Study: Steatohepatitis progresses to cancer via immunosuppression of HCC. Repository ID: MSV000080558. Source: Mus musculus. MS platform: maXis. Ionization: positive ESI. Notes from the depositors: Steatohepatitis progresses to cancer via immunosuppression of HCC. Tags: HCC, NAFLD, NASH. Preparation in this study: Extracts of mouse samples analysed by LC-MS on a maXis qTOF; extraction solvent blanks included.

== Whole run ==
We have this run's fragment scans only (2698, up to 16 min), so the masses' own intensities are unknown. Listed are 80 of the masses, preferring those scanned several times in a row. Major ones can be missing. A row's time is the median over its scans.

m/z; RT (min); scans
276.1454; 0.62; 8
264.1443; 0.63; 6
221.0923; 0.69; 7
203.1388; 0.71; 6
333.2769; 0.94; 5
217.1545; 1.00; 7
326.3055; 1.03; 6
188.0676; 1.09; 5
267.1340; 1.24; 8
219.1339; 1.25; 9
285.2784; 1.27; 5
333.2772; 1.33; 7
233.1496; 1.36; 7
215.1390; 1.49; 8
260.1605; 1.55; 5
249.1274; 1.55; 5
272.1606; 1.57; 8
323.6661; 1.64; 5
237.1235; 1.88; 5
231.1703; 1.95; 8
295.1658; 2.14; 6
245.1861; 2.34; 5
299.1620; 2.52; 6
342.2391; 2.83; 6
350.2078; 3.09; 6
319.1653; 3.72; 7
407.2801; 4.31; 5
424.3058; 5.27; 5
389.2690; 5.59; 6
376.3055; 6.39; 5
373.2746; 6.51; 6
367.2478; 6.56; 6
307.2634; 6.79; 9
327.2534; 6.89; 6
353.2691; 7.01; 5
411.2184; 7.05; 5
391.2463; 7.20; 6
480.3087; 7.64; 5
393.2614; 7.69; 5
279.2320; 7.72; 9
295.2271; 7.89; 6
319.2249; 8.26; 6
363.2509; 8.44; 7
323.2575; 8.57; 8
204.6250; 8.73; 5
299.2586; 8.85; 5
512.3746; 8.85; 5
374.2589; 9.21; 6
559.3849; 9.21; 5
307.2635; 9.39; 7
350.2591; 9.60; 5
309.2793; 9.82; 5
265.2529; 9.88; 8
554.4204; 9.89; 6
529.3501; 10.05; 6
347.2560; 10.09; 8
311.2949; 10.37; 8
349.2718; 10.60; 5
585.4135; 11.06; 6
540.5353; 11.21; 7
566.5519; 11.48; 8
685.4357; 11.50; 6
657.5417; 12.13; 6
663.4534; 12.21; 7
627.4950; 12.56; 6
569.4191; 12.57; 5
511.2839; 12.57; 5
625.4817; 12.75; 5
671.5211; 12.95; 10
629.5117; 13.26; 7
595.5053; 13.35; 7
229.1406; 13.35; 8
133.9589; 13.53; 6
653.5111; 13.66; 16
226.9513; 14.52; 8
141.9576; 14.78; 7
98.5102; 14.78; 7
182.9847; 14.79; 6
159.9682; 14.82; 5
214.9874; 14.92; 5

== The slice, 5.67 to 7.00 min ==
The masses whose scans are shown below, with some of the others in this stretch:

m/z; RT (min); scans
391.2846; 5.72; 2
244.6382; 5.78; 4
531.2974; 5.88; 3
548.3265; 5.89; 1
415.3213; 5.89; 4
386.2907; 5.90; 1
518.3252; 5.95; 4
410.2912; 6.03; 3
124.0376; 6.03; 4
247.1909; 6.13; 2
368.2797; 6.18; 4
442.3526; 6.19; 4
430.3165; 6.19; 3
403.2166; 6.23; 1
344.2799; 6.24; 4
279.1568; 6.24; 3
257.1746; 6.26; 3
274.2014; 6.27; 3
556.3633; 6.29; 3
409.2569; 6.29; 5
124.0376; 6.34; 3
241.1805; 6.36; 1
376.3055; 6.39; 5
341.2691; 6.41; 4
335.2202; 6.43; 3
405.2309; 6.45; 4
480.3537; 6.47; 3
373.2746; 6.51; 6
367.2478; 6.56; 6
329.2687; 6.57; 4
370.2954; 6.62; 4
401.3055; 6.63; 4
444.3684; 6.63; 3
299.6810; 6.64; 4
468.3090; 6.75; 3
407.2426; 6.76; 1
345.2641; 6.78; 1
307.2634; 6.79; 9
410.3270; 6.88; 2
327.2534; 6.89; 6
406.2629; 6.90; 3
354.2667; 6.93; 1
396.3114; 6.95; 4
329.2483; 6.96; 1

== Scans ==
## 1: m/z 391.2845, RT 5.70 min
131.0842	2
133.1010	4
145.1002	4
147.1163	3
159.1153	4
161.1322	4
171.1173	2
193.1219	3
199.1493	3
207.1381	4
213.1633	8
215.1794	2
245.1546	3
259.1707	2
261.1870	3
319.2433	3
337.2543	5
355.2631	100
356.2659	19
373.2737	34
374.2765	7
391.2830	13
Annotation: cholic acid, C24H40O5, [M+H-H2O]+, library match (level 2). SMILES CC(CCC(=O)O)C1CCC2C3C(O)CC4CC(O)CCC4(C)C3CC(O)C12C Alternative with the same formula: CC(CCC(=O)O)C1CCC2(O)C3C(O)CC4CC(O)CCC4(C)C3CCC12C.
Annotated peaks: 131.0842 = C10H11+ | 133.1010 = C10H13+ | 145.1002 = C11H13+ | 147.1163 = C11H15+ | 159.1153 = C12H15+ | 161.1322 = C12H17+ | 193.1219 = C12H17O2+ | 207.1381 = C13H19O2+ | 213.1633 = C16H21+ | 215.1794 = C16H23+ | 355.2631 = C24H35O2+ | 373.2737 = C24H37O3+ | 391.2830 = C24H39O4+ (precursor)

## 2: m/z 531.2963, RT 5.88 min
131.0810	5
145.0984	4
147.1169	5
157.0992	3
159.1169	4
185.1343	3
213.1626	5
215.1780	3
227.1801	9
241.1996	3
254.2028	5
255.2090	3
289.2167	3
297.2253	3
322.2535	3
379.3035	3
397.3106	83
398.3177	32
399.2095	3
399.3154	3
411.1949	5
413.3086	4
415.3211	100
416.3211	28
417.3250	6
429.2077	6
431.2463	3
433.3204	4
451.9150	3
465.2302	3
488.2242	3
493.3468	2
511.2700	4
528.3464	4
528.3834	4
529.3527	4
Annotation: Composition C27H47O8S+; not identified further. Estimated probability 0.98. Likely class: Steroids and steroid derivatives.
Annotated peaks: 147.1169 = C11H15+ | 213.1626 = C16H21+ | 397.3106 = C24H45O2S+ | 415.3211 = C24H47O3S+ | 429.2077 = C25H33O4S+
Structure candidates, most likely first: 5beta-scymnol sulfate, CC(CCC(O)C(CO)COS(=O)(=O)O)C1CCC2C3C(O)CC4CC(O)CCC4(C)C3CC(O)C12C as [M+H-H2O]+ (0.19) | CC(CCCC(C)C1CCC2C3C(O)CC4CC(OS(=O)(=O)O)CCC4(C)C3CC(O)C12C)C(=O)O as [M+H]+ (in silico) (0.03) | none of these (0.78)

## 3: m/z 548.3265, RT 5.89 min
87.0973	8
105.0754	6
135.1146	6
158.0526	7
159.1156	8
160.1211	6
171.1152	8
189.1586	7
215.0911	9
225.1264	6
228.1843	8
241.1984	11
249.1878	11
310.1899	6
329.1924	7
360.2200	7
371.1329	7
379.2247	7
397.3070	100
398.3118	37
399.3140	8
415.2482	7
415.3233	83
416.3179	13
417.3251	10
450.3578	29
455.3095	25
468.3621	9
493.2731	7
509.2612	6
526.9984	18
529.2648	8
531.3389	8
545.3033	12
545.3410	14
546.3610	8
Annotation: Ion formula probably C27H50NO8S+. This scan alone may not settle the call.

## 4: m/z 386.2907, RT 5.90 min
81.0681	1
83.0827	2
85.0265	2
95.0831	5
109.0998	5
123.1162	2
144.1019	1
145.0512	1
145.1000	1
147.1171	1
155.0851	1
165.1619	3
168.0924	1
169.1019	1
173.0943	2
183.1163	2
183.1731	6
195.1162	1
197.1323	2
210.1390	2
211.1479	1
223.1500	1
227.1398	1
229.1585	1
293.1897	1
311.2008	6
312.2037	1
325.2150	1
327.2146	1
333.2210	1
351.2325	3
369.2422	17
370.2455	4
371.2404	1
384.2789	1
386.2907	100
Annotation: Ion formula probably C21H40NO5+. This scan alone may not settle the call.

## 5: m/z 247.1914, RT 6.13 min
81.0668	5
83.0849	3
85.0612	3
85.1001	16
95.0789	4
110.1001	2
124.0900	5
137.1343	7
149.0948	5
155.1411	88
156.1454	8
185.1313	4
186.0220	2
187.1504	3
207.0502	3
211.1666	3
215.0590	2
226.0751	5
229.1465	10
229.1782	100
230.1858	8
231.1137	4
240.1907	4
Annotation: Ion formula probably C13H27O4+. This spectrum alone may not be enough to confirm it. Estimated probability 0.52.
Annotated peaks: 85.1001 = C6H13+ | 149.0948 = C10H13O+ | 229.1782 = C13H25O3+

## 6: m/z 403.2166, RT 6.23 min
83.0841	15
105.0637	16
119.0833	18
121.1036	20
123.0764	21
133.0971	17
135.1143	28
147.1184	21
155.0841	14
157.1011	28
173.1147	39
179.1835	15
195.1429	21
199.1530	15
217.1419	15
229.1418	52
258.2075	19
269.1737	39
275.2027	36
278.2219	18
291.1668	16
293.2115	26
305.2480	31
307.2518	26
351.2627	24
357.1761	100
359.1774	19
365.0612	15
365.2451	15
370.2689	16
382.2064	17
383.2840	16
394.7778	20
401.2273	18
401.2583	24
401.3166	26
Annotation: Low-mass fragments fit 157.1011 C12H13+, 133.0971 C5H13N2O2+.

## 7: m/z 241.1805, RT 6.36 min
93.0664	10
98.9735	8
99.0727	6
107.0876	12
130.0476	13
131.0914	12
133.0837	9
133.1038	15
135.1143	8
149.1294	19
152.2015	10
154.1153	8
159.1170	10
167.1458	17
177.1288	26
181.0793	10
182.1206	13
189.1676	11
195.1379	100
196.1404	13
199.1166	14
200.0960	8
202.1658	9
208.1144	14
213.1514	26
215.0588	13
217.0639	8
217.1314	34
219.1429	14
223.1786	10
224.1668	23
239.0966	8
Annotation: Losses from the precursor: C2H6O to 195.1379.

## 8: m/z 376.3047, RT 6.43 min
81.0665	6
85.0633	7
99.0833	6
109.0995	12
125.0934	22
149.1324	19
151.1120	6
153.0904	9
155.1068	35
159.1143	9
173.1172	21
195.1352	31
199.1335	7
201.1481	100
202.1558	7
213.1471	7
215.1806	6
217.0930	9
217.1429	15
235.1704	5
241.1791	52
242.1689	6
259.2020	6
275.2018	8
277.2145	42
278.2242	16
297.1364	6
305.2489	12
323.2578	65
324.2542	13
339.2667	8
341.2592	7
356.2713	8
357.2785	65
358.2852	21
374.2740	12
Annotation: C20H42NO5+; most likely C20H38O5 as [M+NH4]+. No structure assigned. Estimated probability 0.94.
Annotated peaks: 149.1324 = C11H17+ | 151.1120 = C10H15O+ | 153.0904 = C9H13O2+ | 155.1068 = C9H15O2+ | 173.1172 = C9H17O3+ | 201.1481 = C11H21O3+ | 217.1429 = C11H21O4+ | 277.2145 = C18H29O2+ | 278.2242 = C18H30O2+• | 323.2578 = C20H35O3+

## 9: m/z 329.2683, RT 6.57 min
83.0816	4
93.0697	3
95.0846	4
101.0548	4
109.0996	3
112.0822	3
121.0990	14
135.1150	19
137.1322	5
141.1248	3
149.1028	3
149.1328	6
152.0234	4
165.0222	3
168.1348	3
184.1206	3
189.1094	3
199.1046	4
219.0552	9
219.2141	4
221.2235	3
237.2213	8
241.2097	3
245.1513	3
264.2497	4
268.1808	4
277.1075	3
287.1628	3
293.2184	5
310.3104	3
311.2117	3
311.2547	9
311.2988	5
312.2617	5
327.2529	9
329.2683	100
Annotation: Ion formula probably C19H37O4+.

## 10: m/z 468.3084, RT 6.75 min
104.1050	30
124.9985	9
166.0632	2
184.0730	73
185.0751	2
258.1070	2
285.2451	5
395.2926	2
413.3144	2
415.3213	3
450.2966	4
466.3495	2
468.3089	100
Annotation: C22H46NO7P, seen as [M+H]+: LPC 14:0.
Annotated peaks: 124.9985 = C2H6O4P+ | 184.0730 = C5H15NO4P+ | 450.2966 = C22H45NO6P+ | 468.3089 = C22H47NO7P+ (precursor)

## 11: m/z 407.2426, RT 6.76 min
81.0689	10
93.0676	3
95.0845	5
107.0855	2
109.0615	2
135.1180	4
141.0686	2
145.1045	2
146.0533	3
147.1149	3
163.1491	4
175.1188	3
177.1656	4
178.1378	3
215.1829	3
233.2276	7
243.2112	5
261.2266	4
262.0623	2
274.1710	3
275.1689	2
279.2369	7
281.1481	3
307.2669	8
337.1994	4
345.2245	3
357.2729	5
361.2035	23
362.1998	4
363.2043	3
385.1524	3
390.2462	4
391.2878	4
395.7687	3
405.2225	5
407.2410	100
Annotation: Ion formula probably C23H35O6+.

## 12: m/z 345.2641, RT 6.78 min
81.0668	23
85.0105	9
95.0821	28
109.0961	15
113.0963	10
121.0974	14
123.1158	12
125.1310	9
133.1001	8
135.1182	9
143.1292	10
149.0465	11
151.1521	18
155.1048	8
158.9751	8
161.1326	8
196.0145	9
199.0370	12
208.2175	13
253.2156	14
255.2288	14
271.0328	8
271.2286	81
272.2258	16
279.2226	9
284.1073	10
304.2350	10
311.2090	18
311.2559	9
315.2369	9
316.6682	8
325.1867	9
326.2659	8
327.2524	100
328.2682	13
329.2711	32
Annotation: Composition C19H37O5+; not identified further.

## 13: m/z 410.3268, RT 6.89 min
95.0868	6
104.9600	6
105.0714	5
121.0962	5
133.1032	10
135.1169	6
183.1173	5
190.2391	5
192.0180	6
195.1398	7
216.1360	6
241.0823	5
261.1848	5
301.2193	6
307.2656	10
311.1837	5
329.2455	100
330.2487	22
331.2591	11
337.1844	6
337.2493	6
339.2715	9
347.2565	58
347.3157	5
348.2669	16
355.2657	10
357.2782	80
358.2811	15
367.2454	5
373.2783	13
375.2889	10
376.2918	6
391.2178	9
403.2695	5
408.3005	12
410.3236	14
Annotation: Composition C24H44NO4+; not identified further. Estimated probability 0.99. Likely class: Steroids and steroid derivatives.
Annotated peaks: 135.1169 = C10H15+ | 329.2455 = C22H33O2+ | 347.2565 = C22H35O3+ | 357.2782 = C24H37O2+ | 375.2889 = C24H39O3+ | 410.3236 = C24H44NO4+ (precursor)
Structure candidates for C24H40O4 [M+NH4]+, most likely first: Hyodeoxycholic acid, CC(CCC(=O)O)C1CCC2C3CC(O)C4CC(O)CCC4(C)C3CCC12C (0.10) | ChenoDeoxyCholic acid, CC(CCC(=O)O)C1CCC2C3C(O)CC4CC(O)CCC4(C)C3CCC12C (0.04) | Isodeoxycholic acid, CC(CCC(=O)O)C1CCC2C3C(O)CC4CCCCC4(C)C3CC(O)C12C (0.03) | none of these (0.83)

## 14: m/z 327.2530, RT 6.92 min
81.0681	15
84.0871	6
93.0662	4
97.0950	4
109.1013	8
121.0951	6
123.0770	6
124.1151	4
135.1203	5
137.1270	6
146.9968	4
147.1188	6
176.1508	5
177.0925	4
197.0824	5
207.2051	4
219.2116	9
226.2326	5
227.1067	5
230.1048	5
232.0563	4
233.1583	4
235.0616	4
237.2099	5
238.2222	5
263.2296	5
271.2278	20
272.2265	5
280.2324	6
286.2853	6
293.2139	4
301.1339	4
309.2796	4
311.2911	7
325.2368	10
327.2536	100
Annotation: Ion formula probably C19H35O4+. This scan alone may not settle the call.

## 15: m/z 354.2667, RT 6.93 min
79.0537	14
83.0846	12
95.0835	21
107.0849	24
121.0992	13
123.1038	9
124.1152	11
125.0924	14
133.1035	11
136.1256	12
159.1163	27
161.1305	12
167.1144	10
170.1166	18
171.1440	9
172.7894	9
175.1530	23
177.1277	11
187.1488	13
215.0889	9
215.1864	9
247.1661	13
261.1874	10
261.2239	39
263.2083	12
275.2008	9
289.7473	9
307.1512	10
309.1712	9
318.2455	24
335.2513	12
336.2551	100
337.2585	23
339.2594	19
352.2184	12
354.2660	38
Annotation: Losses from the precursor: H2O to 336.2551, 2 H2O to 318.2455. Low-mass fragments fit 107.0849 C8H11+, 83.0846 C6H11+, 79.0537 C6H7+.

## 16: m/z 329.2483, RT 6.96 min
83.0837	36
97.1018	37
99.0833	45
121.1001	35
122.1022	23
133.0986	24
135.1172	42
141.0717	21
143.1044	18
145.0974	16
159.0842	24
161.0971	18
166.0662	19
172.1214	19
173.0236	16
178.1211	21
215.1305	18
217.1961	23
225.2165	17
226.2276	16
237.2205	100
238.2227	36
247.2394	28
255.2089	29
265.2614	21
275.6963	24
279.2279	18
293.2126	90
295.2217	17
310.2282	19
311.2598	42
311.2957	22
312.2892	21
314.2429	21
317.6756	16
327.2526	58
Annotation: Ion formula probably C22H33O2+.

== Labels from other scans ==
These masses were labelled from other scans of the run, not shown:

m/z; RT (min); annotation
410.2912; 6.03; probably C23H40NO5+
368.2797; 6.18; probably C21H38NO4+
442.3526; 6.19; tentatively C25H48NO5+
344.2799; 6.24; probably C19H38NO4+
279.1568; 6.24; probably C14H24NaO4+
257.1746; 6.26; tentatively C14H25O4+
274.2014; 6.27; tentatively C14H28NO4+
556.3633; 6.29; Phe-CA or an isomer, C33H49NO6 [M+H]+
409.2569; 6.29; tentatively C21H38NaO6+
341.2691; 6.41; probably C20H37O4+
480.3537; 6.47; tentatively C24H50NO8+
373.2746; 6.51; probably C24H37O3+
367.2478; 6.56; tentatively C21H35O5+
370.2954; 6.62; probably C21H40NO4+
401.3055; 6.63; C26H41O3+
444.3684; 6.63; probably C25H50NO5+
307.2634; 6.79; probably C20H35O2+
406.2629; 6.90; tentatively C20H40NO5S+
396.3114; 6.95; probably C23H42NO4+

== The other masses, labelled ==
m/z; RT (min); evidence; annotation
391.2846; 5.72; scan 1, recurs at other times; putatively cholic acid or an isomer, C24H40O5 [M+H-H2O]+ (perhaps background, or a peak's tail)
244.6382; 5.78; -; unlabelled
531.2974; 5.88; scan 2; C27H47O8S+
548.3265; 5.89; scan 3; tentatively C27H50NO8S+
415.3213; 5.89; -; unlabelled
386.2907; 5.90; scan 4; tentatively C21H40NO5+
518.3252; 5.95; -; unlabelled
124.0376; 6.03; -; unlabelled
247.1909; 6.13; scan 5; tentatively C13H27O4+
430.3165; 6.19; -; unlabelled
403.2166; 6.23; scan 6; unlabelled
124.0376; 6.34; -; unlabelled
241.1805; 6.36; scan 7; unlabelled
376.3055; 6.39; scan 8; probably C20H38O5 [M+NH4]+
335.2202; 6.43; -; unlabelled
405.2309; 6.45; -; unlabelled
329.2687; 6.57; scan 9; tentatively C19H37O4+
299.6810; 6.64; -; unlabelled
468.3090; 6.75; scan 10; putatively LPC 14:0, C22H46NO7P [M+H]+
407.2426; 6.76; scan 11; tentatively C23H35O6+
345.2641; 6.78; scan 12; probably C19H37O5+
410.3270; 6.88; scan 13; C24H44NO4+
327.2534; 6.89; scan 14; tentatively C19H35O4+
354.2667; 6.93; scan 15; unlabelled
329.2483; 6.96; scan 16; tentatively C22H33O2+